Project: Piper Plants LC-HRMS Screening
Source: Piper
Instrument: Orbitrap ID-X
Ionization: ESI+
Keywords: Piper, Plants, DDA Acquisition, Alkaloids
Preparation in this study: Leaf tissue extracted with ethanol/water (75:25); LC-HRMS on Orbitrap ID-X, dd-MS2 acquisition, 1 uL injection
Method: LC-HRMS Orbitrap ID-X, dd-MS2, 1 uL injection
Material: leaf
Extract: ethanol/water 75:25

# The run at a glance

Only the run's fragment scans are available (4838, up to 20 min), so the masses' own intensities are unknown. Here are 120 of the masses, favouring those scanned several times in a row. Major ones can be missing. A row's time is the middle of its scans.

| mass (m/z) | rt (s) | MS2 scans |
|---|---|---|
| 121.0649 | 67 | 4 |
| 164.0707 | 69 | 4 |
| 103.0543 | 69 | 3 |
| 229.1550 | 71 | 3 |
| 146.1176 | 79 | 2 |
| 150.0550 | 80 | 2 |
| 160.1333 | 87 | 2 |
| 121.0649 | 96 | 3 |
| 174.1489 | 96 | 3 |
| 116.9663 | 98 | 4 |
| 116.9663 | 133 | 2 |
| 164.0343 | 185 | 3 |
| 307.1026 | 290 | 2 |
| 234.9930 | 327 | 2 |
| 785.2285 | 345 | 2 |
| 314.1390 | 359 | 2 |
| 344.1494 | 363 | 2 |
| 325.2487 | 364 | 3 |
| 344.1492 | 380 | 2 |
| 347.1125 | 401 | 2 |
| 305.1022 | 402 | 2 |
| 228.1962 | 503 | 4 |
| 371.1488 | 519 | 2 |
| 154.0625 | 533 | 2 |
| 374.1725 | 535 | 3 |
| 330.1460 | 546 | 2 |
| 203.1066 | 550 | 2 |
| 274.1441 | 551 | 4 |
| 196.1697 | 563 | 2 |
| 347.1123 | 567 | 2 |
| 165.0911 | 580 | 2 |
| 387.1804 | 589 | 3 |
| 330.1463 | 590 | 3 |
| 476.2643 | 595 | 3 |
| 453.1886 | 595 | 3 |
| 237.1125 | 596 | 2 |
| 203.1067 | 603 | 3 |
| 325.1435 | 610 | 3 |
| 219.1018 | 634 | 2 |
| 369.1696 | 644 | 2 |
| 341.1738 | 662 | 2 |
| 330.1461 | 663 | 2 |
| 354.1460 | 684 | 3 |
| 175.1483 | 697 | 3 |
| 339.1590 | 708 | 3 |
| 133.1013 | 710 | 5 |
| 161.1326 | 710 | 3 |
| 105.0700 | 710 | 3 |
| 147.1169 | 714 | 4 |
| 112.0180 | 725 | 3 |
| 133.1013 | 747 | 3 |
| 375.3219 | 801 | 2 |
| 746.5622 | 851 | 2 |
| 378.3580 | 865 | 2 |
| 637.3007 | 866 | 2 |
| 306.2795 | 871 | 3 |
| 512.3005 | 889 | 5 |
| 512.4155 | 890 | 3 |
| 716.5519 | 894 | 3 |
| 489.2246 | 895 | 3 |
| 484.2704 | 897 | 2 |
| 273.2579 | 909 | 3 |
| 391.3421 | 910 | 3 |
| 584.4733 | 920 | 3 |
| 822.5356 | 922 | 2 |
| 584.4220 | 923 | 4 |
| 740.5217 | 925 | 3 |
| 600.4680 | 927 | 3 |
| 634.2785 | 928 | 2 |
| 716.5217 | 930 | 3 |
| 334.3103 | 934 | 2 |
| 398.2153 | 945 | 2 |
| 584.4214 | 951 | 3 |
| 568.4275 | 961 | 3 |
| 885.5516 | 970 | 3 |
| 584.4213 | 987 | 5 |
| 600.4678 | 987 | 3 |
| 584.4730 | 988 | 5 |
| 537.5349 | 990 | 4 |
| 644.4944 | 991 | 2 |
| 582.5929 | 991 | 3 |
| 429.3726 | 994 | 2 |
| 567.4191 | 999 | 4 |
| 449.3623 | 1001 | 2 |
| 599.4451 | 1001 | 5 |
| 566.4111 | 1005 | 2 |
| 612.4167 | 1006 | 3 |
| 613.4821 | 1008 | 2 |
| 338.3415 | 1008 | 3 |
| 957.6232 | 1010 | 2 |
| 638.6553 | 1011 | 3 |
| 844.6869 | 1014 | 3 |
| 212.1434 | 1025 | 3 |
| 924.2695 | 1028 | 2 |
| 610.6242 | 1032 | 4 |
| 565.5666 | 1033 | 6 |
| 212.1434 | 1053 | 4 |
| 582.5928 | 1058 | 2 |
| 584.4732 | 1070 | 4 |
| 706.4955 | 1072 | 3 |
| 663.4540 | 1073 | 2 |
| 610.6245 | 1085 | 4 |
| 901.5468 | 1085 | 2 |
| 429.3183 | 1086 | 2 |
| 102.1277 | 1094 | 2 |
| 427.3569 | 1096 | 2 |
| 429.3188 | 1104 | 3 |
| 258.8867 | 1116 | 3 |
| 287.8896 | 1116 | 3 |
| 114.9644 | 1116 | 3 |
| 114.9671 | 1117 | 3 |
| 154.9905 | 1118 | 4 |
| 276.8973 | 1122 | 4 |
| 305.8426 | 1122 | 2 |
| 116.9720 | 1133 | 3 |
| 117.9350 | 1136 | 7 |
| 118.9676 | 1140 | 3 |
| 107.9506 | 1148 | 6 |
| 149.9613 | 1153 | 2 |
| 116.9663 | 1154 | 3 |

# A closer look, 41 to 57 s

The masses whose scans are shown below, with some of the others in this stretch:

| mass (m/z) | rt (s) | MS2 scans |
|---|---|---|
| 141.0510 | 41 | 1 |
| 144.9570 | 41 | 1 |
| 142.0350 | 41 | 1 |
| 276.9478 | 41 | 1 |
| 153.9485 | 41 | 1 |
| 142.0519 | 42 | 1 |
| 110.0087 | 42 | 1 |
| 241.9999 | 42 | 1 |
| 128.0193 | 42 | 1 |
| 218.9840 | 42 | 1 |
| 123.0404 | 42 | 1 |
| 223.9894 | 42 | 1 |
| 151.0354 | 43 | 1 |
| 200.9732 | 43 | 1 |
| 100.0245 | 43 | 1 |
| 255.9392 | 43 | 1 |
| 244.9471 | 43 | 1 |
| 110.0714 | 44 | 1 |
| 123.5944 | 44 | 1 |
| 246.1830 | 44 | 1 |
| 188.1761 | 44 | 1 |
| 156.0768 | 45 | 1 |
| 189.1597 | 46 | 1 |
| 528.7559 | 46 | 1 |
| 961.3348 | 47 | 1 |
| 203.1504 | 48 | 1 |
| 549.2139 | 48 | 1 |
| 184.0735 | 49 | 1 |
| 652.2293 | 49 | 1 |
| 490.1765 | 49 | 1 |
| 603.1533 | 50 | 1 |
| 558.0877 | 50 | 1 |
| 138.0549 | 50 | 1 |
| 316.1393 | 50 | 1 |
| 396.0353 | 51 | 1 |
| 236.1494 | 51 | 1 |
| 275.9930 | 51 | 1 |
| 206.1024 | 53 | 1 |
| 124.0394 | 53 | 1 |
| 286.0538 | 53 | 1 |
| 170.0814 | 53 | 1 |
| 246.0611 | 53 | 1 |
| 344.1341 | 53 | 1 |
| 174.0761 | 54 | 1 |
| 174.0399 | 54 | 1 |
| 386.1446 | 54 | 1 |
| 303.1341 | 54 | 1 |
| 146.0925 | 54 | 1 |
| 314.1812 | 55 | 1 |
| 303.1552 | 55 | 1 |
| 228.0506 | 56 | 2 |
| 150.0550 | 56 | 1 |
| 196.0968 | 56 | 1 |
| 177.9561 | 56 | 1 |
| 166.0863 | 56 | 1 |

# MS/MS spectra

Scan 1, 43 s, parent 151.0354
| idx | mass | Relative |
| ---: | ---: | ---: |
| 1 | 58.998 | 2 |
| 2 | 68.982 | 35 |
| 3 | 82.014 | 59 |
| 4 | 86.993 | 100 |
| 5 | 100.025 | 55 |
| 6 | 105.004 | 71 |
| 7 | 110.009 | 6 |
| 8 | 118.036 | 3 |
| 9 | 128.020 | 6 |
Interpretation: Likely magnesium adduct ion: MgC5H7N2O2+.

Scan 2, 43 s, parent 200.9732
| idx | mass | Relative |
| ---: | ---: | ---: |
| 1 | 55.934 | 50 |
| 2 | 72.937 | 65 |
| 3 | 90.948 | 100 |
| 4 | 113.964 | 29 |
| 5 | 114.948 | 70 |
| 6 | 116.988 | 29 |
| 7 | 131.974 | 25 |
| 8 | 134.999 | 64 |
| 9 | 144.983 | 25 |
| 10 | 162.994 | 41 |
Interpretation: Likely inorganic or metal-containing ion.

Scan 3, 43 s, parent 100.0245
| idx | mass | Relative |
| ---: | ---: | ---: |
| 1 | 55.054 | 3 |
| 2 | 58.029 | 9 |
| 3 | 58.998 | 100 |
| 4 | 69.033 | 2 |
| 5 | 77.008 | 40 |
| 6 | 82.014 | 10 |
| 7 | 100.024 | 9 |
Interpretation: Likely magnesium adduct ion: MgC2H6NO2+.

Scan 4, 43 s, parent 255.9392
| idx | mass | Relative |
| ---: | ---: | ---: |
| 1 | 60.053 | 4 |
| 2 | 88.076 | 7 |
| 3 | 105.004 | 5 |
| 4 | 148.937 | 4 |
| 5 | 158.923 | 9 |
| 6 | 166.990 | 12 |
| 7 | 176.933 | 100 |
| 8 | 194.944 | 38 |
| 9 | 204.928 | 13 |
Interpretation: Likely inorganic or metal-containing ion.

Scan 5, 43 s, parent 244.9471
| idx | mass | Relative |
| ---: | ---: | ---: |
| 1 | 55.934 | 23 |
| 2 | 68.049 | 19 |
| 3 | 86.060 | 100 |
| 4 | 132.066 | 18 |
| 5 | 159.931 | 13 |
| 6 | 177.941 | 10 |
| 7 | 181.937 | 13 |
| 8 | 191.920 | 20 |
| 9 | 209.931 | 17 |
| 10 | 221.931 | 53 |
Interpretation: Likely inorganic or metal-containing ion.

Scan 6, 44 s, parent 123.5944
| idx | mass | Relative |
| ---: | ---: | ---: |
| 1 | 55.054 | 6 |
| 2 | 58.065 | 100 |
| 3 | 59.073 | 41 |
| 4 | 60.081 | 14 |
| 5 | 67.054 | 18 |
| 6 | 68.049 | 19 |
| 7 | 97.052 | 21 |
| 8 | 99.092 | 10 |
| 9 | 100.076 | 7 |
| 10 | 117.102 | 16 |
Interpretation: Not annotated.

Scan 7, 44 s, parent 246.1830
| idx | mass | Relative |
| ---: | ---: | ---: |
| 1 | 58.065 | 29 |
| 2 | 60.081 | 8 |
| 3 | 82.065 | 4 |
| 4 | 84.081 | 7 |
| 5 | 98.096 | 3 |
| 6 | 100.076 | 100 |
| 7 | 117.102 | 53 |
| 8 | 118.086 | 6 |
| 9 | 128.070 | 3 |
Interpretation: Small ions: 118.086 C5H12NO2+, 117.102 C5H13N2O+, 100.076 C5H10NO+, 84.081 C5H10N+, 60.081 C3H10N+, 58.065 C3H8N+.

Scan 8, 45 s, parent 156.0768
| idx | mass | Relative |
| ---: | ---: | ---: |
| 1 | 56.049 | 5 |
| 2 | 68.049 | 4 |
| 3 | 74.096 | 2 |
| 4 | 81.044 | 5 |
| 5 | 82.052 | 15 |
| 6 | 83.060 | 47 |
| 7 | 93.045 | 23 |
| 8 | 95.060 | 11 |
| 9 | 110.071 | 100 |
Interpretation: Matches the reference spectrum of histidine. Formula C6H9N3O2, ion [M+H]+, structure NC(Cc1cnc[nH]1)C(=O)O. Compound class: Organic acids and derivatives > Carboxylic acids and derivatives.
Peak formulas, by exact mass: 56.049 C3H6N+; 68.049 C4H6N+ (loss of C2H4N2O2); 81.044 C4H5N2+ from *Cc1cnc[nH]1; 83.060 C4H7N2+ from *Cc1cnc[nH]1; 93.045 C5H5N2+ (loss of CH5NO2); 95.060 C5H7N2+ (loss of CH3NO2); 110.071 C5H8N3+ histidine immonium

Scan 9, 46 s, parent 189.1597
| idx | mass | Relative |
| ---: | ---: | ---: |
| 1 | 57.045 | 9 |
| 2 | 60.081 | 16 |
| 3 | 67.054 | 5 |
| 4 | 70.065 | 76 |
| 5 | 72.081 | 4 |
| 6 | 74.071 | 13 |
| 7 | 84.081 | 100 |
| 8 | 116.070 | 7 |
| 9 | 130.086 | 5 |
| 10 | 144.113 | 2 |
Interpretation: Composition C9H21N2O2+; not identified further. Likely class: Carboxylic acids and derivatives. A better scan would help confirm this.
Peak formulas, by exact mass: 57.045 C2H5N2+; 60.081 C3H10N+; 67.054 C5H7+; 70.065 C4H8N+; 84.081 C5H10N+; 116.070 C5H10NO2+ (loss of C4H11N); 130.086 C6H12NO2+ (loss of C3H9N)

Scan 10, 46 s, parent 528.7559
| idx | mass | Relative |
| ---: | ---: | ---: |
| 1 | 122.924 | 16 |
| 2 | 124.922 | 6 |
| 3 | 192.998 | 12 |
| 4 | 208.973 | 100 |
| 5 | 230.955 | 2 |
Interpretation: Likely inorganic or metal-containing ion.

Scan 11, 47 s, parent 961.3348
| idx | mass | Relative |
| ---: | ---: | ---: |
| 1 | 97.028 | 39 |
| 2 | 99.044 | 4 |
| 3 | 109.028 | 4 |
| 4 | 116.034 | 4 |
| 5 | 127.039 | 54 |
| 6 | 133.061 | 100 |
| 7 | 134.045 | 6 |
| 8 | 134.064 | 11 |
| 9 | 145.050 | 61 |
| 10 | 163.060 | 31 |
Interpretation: Small ions: 163.060 C6H11O5+, 145.050 C6H9O4+, 127.039 C6H7O3+, 97.028 C5H5O2+.

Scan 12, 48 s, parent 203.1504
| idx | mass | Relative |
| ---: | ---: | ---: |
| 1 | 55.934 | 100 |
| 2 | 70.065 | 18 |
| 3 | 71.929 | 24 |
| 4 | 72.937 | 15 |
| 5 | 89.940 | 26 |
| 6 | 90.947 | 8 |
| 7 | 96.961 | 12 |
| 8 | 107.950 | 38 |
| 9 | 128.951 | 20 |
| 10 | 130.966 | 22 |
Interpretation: Tentative composition C8H19N4O2+. This spectrum alone may not be enough to confirm it. Much of the strong signal is not assigned to this ion.

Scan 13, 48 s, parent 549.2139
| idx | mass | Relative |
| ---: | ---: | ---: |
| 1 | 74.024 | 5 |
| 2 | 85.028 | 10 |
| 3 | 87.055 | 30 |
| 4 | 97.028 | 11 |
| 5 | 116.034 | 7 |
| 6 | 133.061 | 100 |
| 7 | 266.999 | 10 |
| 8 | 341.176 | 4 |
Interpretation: Small ions: 116.034 C4H6NO3+, 97.028 C5H5O2+, 87.055 C3H7N2O+, 85.028 C4H5O2+, 74.024 C2H4NO2+.

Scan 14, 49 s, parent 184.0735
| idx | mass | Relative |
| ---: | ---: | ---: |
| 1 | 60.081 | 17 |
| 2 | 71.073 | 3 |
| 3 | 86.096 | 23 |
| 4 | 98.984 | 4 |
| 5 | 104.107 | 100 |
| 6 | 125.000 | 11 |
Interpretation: [M]+ of C5H15NO4P: Phosphocholine, C[N+](C)(C)CCOP(=O)([O-])O. A better scan would help confirm this.
Peak formulas, by exact mass: 60.081 C3H10N+ protonated trimethylamine; 86.096 C5H12N+ (loss of H3PO4); 104.107 C5H14NO+ choline; 125.000 C2H6O4P+ (loss of C3H9N)
Ranked candidates for C5H14NO4P [M]+: Phosphocholine, C[N+](C)(C)CCOP(=O)([O-])O, p=0.90; not listed, p=0.10

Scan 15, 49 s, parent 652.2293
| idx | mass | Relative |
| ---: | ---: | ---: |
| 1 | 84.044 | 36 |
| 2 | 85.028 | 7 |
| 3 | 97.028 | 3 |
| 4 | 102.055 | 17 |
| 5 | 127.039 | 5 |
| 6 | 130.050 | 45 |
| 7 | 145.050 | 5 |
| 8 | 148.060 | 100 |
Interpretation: Small ions: 148.060 C5H10NO4+, 130.050 C5H8NO3+, 127.039 C6H7O3+, 102.055 C4H8NO2+, 85.028 C4H5O2+, 84.044 C4H6NO+.

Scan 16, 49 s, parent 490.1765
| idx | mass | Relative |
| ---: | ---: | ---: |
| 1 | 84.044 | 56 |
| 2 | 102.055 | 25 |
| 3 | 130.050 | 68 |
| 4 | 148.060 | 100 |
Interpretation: Likely magnesium adduct ion: MgC17H30N4O11+.

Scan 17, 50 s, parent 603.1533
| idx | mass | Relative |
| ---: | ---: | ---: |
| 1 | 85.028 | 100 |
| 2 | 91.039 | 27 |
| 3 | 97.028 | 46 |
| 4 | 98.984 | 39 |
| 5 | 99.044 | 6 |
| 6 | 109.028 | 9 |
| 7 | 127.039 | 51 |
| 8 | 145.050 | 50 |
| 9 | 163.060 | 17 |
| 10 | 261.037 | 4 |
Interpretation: Formula candidates: C23H32NaO17+ 0.61; C18H36O20P+ 0.33. The first would be C23H32O17 as [M+Na]+. If C23H32NaO17+: assigned ions: 163.060 C6H11O5+, 145.050 C6H9O4+, 127.039 C6H7O3+, 109.028 C6H5O2+, 99.044 C5H7O2+, 97.028 C5H5O2+, 91.039 C3H7O3+, 85.028 C4H5O2+.

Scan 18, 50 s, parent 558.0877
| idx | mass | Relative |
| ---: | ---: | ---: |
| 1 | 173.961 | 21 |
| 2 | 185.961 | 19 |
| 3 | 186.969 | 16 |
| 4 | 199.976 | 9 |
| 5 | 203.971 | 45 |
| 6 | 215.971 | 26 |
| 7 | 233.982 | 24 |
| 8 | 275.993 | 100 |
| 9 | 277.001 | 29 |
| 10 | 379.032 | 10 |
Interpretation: Likely inorganic or metal-containing ion.

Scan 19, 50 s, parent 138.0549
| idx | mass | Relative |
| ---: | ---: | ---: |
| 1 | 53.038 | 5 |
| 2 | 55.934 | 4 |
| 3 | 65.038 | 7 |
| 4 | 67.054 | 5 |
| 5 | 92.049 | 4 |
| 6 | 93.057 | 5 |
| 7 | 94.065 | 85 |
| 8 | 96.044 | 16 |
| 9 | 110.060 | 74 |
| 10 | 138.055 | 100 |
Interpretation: Composition C7H8NO2+; not identified further. Likely class: Pyridines and derivatives.
Peak formulas, by exact mass: 53.038 C4H5+ (loss of C3H3NO2); 65.038 C5H5+ (loss of C2H3NO2); 67.054 C5H7+ (loss of C2HNO2); 92.049 C6H6N+ (loss of CH2O2); 94.065 C6H8N+ (loss of CO2); 96.044 C5H6NO+ (loss of C2H2O); 110.060 C6H8NO+ (loss of CO); 138.055 C7H8NO2+ (precursor)

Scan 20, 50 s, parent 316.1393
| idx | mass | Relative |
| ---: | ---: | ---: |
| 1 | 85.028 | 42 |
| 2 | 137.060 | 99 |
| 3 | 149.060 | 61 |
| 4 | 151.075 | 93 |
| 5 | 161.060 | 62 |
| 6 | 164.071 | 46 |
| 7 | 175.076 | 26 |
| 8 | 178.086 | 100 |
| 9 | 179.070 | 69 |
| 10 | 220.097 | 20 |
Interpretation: Composition C14H22NO7+; not identified further.
Peak formulas, by exact mass: 85.028 C4H5O2+; 137.060 C8H9O2+; 149.060 C9H9O2+; 151.075 C9H11O2+; 161.060 C10H9O2+; 164.071 C9H10NO2+; 175.076 C11H11O2+; 178.086 C10H12NO2+; 179.070 C10H11O3+; 220.097 C12H14NO3+

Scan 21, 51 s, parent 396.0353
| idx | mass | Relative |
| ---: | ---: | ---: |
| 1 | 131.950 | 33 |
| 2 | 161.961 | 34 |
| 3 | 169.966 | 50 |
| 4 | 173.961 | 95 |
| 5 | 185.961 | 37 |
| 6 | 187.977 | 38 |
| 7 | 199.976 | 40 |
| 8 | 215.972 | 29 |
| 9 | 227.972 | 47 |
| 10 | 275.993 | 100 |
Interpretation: Likely inorganic or metal-containing ion.

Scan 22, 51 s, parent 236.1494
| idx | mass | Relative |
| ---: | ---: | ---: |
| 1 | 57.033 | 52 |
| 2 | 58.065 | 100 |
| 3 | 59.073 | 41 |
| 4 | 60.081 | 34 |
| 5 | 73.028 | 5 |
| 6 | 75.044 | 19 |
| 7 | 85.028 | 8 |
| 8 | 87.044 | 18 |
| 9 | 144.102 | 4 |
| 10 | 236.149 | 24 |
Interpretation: [M+H]+ of C10H21NO5, probably C[N+](C)(C)C(CCOCC(O)CO)C(=O)[O-]. Likely class: Carboxylic acids and derivatives.
Peak formulas, by exact mass: 57.033 C3H5O+; 58.065 C3H8N+; 60.081 C3H10N+ protonated trimethylamine; 73.028 C3H5O2+; 75.044 C3H7O2+; 85.028 C4H5O2+; 87.044 C4H7O2+; 236.149 C10H22NO5+ (precursor)
Ranked candidates for C10H21NO5 [M+H]+: C[N+](C)(C)C(CCOCC(O)CO)C(=O)[O-], p=0.75; not listed, p=0.25

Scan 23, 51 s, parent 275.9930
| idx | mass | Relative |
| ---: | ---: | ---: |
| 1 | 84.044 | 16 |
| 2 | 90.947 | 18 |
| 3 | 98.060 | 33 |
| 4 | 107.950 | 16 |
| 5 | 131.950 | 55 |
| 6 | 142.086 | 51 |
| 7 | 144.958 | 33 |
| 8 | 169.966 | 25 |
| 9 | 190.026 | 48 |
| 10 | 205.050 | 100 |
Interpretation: Likely iron adduct ion: FeC9H11NO4Na+.

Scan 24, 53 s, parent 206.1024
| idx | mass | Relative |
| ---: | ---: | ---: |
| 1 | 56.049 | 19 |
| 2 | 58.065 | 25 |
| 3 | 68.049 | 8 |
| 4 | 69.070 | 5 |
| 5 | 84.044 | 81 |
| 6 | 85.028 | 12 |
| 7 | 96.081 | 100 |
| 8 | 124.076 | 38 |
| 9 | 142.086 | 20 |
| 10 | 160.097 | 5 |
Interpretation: Ion C8H16NO5+, likely [M+H]+ of C8H15NO5; structure open. Likely class: Carboxylic acids and derivatives.
Peak formulas, by exact mass: 56.049 C3H6N+; 58.065 C3H8N+; 68.049 C4H6N+; 69.070 C5H9+; 84.044 C4H6NO+; 85.028 C4H5O2+; 96.081 C6H10N+; 124.076 C7H10NO+; 142.086 C7H12NO2+ (loss of CH2O2 + H2O); 160.097 C7H14NO3+ (loss of CH2O2)
Ranked candidates for C8H15NO5 [M+H]+: 2-(2-hydroxypropylamino)pentanedioic acid, CC(O)CNC(CCC(=O)O)C(=O)O, p=0.19; not listed, p=0.81

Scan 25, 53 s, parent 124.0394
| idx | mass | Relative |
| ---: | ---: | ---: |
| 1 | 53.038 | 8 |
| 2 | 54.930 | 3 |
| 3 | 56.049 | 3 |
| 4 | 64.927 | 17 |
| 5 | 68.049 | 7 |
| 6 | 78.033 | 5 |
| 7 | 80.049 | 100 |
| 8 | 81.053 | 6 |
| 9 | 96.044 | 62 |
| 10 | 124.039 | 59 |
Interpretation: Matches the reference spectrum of nicotinic acid. Formula C6H5NO2, ion [M+H]+, structure O=C(O)c1cccnc1. The spectrum does not separate it from Isonicotinic acid (O=C(O)c1ccncc1). Class: Organoheterocyclic compounds / Pyridines and derivatives.
Peak formulas, by exact mass: 53.038 C4H5+ (loss of C2HNO2); 68.049 C4H6N+ (loss of C2O2); 78.033 C5H4N+ (loss of CH2O2); 80.049 C5H6N+ (loss of CO2); 96.044 C5H6NO+ (loss of CO); 124.039 C6H6NO2+ (precursor)

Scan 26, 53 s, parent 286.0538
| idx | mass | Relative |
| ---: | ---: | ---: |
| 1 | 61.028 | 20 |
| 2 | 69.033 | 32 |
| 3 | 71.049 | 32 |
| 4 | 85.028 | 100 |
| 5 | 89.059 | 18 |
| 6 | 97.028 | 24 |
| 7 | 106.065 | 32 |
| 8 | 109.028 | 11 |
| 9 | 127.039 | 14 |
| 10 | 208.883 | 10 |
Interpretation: Small ions: 127.039 C6H7O3+, 109.028 C6H5O2+, 106.065 C7H8N+, 97.028 C5H5O2+, 89.059 C4H9O2+, 85.028 C4H5O2+, 71.049 C4H7O+, 69.033 C4H5O+, 61.028 C2H5O2+. Formula candidates: C15H12NO3S+ 0.29; C9H13NNaO8+ 0.20.

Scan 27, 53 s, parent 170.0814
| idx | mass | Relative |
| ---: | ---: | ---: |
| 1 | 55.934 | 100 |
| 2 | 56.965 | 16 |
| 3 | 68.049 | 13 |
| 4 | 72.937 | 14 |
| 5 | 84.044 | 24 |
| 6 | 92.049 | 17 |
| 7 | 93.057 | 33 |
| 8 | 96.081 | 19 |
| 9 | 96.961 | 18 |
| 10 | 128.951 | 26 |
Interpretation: Composition C8H12NO3+; not identified further. Much of the strong signal is not assigned to this ion.

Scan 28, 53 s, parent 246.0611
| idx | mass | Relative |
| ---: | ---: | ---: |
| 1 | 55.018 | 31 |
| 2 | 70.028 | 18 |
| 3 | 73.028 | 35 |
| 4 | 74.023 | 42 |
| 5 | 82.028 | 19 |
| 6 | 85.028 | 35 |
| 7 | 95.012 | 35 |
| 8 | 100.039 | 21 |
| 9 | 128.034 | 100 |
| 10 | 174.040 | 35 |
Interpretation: Composition C9H12NO7+; not identified further. Likely class: Carboxylic acids and derivatives.
Peak formulas, by exact mass: 55.018 C3H3O+; 70.028 C3H4NO+; 73.028 C3H5O2+; 74.023 C2H4NO2+; 82.028 C4H4NO+; 85.028 C4H5O2+; 95.012 C5H3O2+; 100.039 C4H6NO2+; 128.034 C5H6NO3+; 174.040 C6H8NO5+ (loss of C3H4O2)

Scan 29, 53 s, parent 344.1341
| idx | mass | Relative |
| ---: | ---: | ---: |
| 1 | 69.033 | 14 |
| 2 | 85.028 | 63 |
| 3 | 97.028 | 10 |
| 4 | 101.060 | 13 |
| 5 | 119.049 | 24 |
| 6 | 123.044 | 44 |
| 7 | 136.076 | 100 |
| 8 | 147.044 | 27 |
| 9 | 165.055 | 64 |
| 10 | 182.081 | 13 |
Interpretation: Composition C15H22NO8+; not identified further. Likely class: Carboxylic acids and derivatives.
Peak formulas, by exact mass: 69.033 C4H5O+; 85.028 C4H5O2+; 97.028 C5H5O2+; 101.060 C5H9O2+; 119.049 C8H7O+; 123.044 C7H7O2+; 136.076 C8H10NO+; 147.044 C9H7O2+; 165.055 C9H9O3+; 182.081 C9H12NO3+

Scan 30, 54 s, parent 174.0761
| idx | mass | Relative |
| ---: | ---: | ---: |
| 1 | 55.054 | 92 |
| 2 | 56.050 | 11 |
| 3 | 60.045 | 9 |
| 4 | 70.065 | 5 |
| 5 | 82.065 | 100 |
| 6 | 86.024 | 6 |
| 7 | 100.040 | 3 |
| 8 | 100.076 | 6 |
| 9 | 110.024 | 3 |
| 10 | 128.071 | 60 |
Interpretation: Ion C7H12NO4+, likely [M+H]+ of C7H11NO4; structure open. Likely class: Carboxylic acids and derivatives.
Peak formulas, by exact mass: 55.054 C4H7+; 56.050 C3H6N+; 60.045 C2H6NO+; 70.065 C4H8N+; 82.065 C5H8N+ (loss of C2H4O4); 86.024 C3H4NO2+ (loss of C4H8O2); 100.076 C5H10NO+ (loss of C2H2O3); 128.071 C6H10NO2+ (loss of CH2O2)

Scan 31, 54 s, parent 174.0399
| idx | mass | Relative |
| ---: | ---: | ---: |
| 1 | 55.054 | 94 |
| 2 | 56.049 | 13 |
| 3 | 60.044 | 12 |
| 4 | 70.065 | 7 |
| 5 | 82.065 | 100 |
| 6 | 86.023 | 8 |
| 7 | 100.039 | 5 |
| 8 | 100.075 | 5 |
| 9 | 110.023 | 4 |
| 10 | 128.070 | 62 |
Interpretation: Tentative composition C6H8NO5+.
Peak formulas, by exact mass: 55.054 C4H7+; 56.049 C3H6N+; 60.044 C2H6NO+; 86.023 C3H4NO2+ (loss of C3H4O3); 100.039 C4H6NO2+ (loss of C2H2O3)
Ranked candidates for C6H9NO6 [M+H-H2O]+: 2-amino-3-(2-carboxyacetyl)oxypropanoic acid, NC(COC(=O)CC(=O)O)C(=O)O, p=0.15; O=C(O)CC(=O)NC(CO)C(=O)O (in silico), p=0.07; not listed, p=0.78

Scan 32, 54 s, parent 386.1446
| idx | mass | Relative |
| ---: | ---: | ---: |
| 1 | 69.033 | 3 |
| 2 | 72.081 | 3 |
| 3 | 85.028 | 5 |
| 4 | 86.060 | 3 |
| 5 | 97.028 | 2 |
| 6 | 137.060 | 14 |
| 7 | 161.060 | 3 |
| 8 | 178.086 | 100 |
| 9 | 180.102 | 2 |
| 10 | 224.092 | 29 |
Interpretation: Composition C17H24NO9+; not identified further.
Peak formulas, by exact mass: 85.028 C4H5O2+; 137.060 C8H9O2+; 178.086 C10H12NO2+; 224.092 C11H14NO4+

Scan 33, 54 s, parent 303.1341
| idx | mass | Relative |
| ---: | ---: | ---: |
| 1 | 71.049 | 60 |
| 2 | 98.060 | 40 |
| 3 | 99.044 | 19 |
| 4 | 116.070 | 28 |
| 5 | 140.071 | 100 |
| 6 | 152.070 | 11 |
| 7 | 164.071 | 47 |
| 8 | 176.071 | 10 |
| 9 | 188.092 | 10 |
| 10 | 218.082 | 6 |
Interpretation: Ion C16H19N2O4+, likely [M+H]+ of C16H18N2O4; structure open.
Peak formulas, by exact mass: 71.049 C4H7O+; 98.060 C5H8NO+; 99.044 C5H7O2+; 116.070 C5H10NO2+; 140.071 C7H10NO2+; 152.070 C8H10NO2+; 164.071 C9H10NO2+; 176.071 C10H10NO2+; 188.092 C8H14NO4+
Ranked candidates for C16H18N2O4 [M+H]+: Cc1ncc(CO)c(C2NCCc3cc(O)c(O)cc32)c1O, p=0.24; N=C(CCc1noc2c1C(=O)CCC2)C1=C(O)CCCC1=O, p=0.05; Cc1cc(O)c(C2NCCc3cc(O)c(O)cc32)c(=O)n1C (in silico), p=0.03; not listed, p=0.68

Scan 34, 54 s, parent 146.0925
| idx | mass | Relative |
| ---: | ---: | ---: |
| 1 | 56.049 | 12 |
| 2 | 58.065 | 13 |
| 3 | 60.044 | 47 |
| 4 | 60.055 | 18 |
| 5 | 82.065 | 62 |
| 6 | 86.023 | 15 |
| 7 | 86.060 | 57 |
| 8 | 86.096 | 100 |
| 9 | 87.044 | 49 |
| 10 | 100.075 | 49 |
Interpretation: Composition C5H12N3O2+; not identified further.
Peak formulas, by exact mass: 56.049 C3H6N+ (loss of C2H6N2O2); 58.065 C3H8N+ (loss of C2H4N2O2); 60.044 C2H6NO+ (loss of C3H6N2O); 86.023 C3H4NO2+ (loss of C2H8N2); 86.060 C4H8NO+ (loss of CH4N2O); 87.044 C4H7O2+ (loss of CH5N3)

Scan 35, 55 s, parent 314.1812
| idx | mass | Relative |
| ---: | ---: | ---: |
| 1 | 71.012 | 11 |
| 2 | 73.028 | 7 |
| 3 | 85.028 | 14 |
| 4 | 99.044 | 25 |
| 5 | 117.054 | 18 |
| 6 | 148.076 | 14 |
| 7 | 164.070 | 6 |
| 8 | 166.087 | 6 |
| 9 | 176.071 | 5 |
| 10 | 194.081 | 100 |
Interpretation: Small ions: 99.044 C5H7O2+, 85.028 C4H5O2+, 73.028 C3H5O2+, 71.012 C3H3O2+. Formula candidates: C12H28NO8+ 0.15.

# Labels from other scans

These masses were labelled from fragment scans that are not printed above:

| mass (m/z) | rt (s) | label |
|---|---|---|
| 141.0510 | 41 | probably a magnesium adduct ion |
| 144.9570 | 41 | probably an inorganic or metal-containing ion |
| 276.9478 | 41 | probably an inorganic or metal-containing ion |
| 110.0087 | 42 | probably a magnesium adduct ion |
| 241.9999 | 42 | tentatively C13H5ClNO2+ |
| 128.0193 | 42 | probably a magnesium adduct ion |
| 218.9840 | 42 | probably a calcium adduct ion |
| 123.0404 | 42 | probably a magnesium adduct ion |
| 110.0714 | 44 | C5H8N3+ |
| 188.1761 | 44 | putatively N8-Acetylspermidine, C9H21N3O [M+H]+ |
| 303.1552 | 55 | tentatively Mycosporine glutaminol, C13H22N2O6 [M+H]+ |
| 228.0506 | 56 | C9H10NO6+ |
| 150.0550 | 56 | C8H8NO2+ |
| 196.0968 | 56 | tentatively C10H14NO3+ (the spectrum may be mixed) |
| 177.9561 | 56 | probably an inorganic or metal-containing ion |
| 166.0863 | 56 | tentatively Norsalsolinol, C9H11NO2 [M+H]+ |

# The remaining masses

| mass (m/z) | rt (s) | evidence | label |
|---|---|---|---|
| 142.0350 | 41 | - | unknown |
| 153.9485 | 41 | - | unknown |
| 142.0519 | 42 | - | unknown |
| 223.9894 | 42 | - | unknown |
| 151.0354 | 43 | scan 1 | probably a magnesium adduct ion |
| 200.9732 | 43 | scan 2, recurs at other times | probably an inorganic or metal-containing ion (perhaps background, or a peak's tail) |
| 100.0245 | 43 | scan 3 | probably a magnesium adduct ion |
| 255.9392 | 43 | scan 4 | probably an inorganic or metal-containing ion |
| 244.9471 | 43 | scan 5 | probably an inorganic or metal-containing ion |
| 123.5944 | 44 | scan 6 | unknown |
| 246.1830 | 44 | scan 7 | unknown |
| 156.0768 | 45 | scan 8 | putatively histidine, C6H9N3O2 [M+H]+ |
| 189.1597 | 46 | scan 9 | probably C9H21N2O2+ |
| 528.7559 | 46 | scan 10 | probably an inorganic or metal-containing ion |
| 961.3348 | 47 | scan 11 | unknown |
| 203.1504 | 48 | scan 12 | tentatively C8H19N4O2+ (the spectrum may be mixed) |
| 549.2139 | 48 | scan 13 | unknown |
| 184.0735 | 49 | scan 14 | likely Phosphocholine, C5H15NO4P [M]+ |
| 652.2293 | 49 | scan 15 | unknown |
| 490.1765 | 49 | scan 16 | probably a magnesium adduct ion |
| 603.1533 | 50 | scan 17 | unknown |
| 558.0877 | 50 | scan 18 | probably an inorganic or metal-containing ion |
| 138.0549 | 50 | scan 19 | C7H8NO2+ |
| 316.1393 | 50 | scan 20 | C14H22NO7+ |
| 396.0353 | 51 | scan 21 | probably an inorganic or metal-containing ion |
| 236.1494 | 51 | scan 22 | likely C[N+](C)(C)C(CCOCC(O)CO)C(=O)[O-], C10H21NO5 [M+H]+ |
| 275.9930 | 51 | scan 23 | probably an iron adduct ion |
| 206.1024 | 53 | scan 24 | probably C8H15NO5 [M+H]+ |
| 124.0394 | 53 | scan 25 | putatively nicotinic acid or an isomer, C6H5NO2 [M+H]+ |
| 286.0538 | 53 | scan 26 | unknown |
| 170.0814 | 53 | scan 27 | probably C8H12NO3+ (the spectrum may be mixed) |
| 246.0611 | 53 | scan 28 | C9H12NO7+ |
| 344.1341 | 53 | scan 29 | C15H22NO8+ |
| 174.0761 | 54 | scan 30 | probably C7H11NO4 [M+H]+ |
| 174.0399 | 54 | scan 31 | tentatively C6H8NO5+ |
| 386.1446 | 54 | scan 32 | C17H24NO9+ |
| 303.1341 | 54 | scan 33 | probably C16H18N2O4 [M+H]+ |
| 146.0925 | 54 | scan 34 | C5H12N3O2+ |
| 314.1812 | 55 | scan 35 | unknown |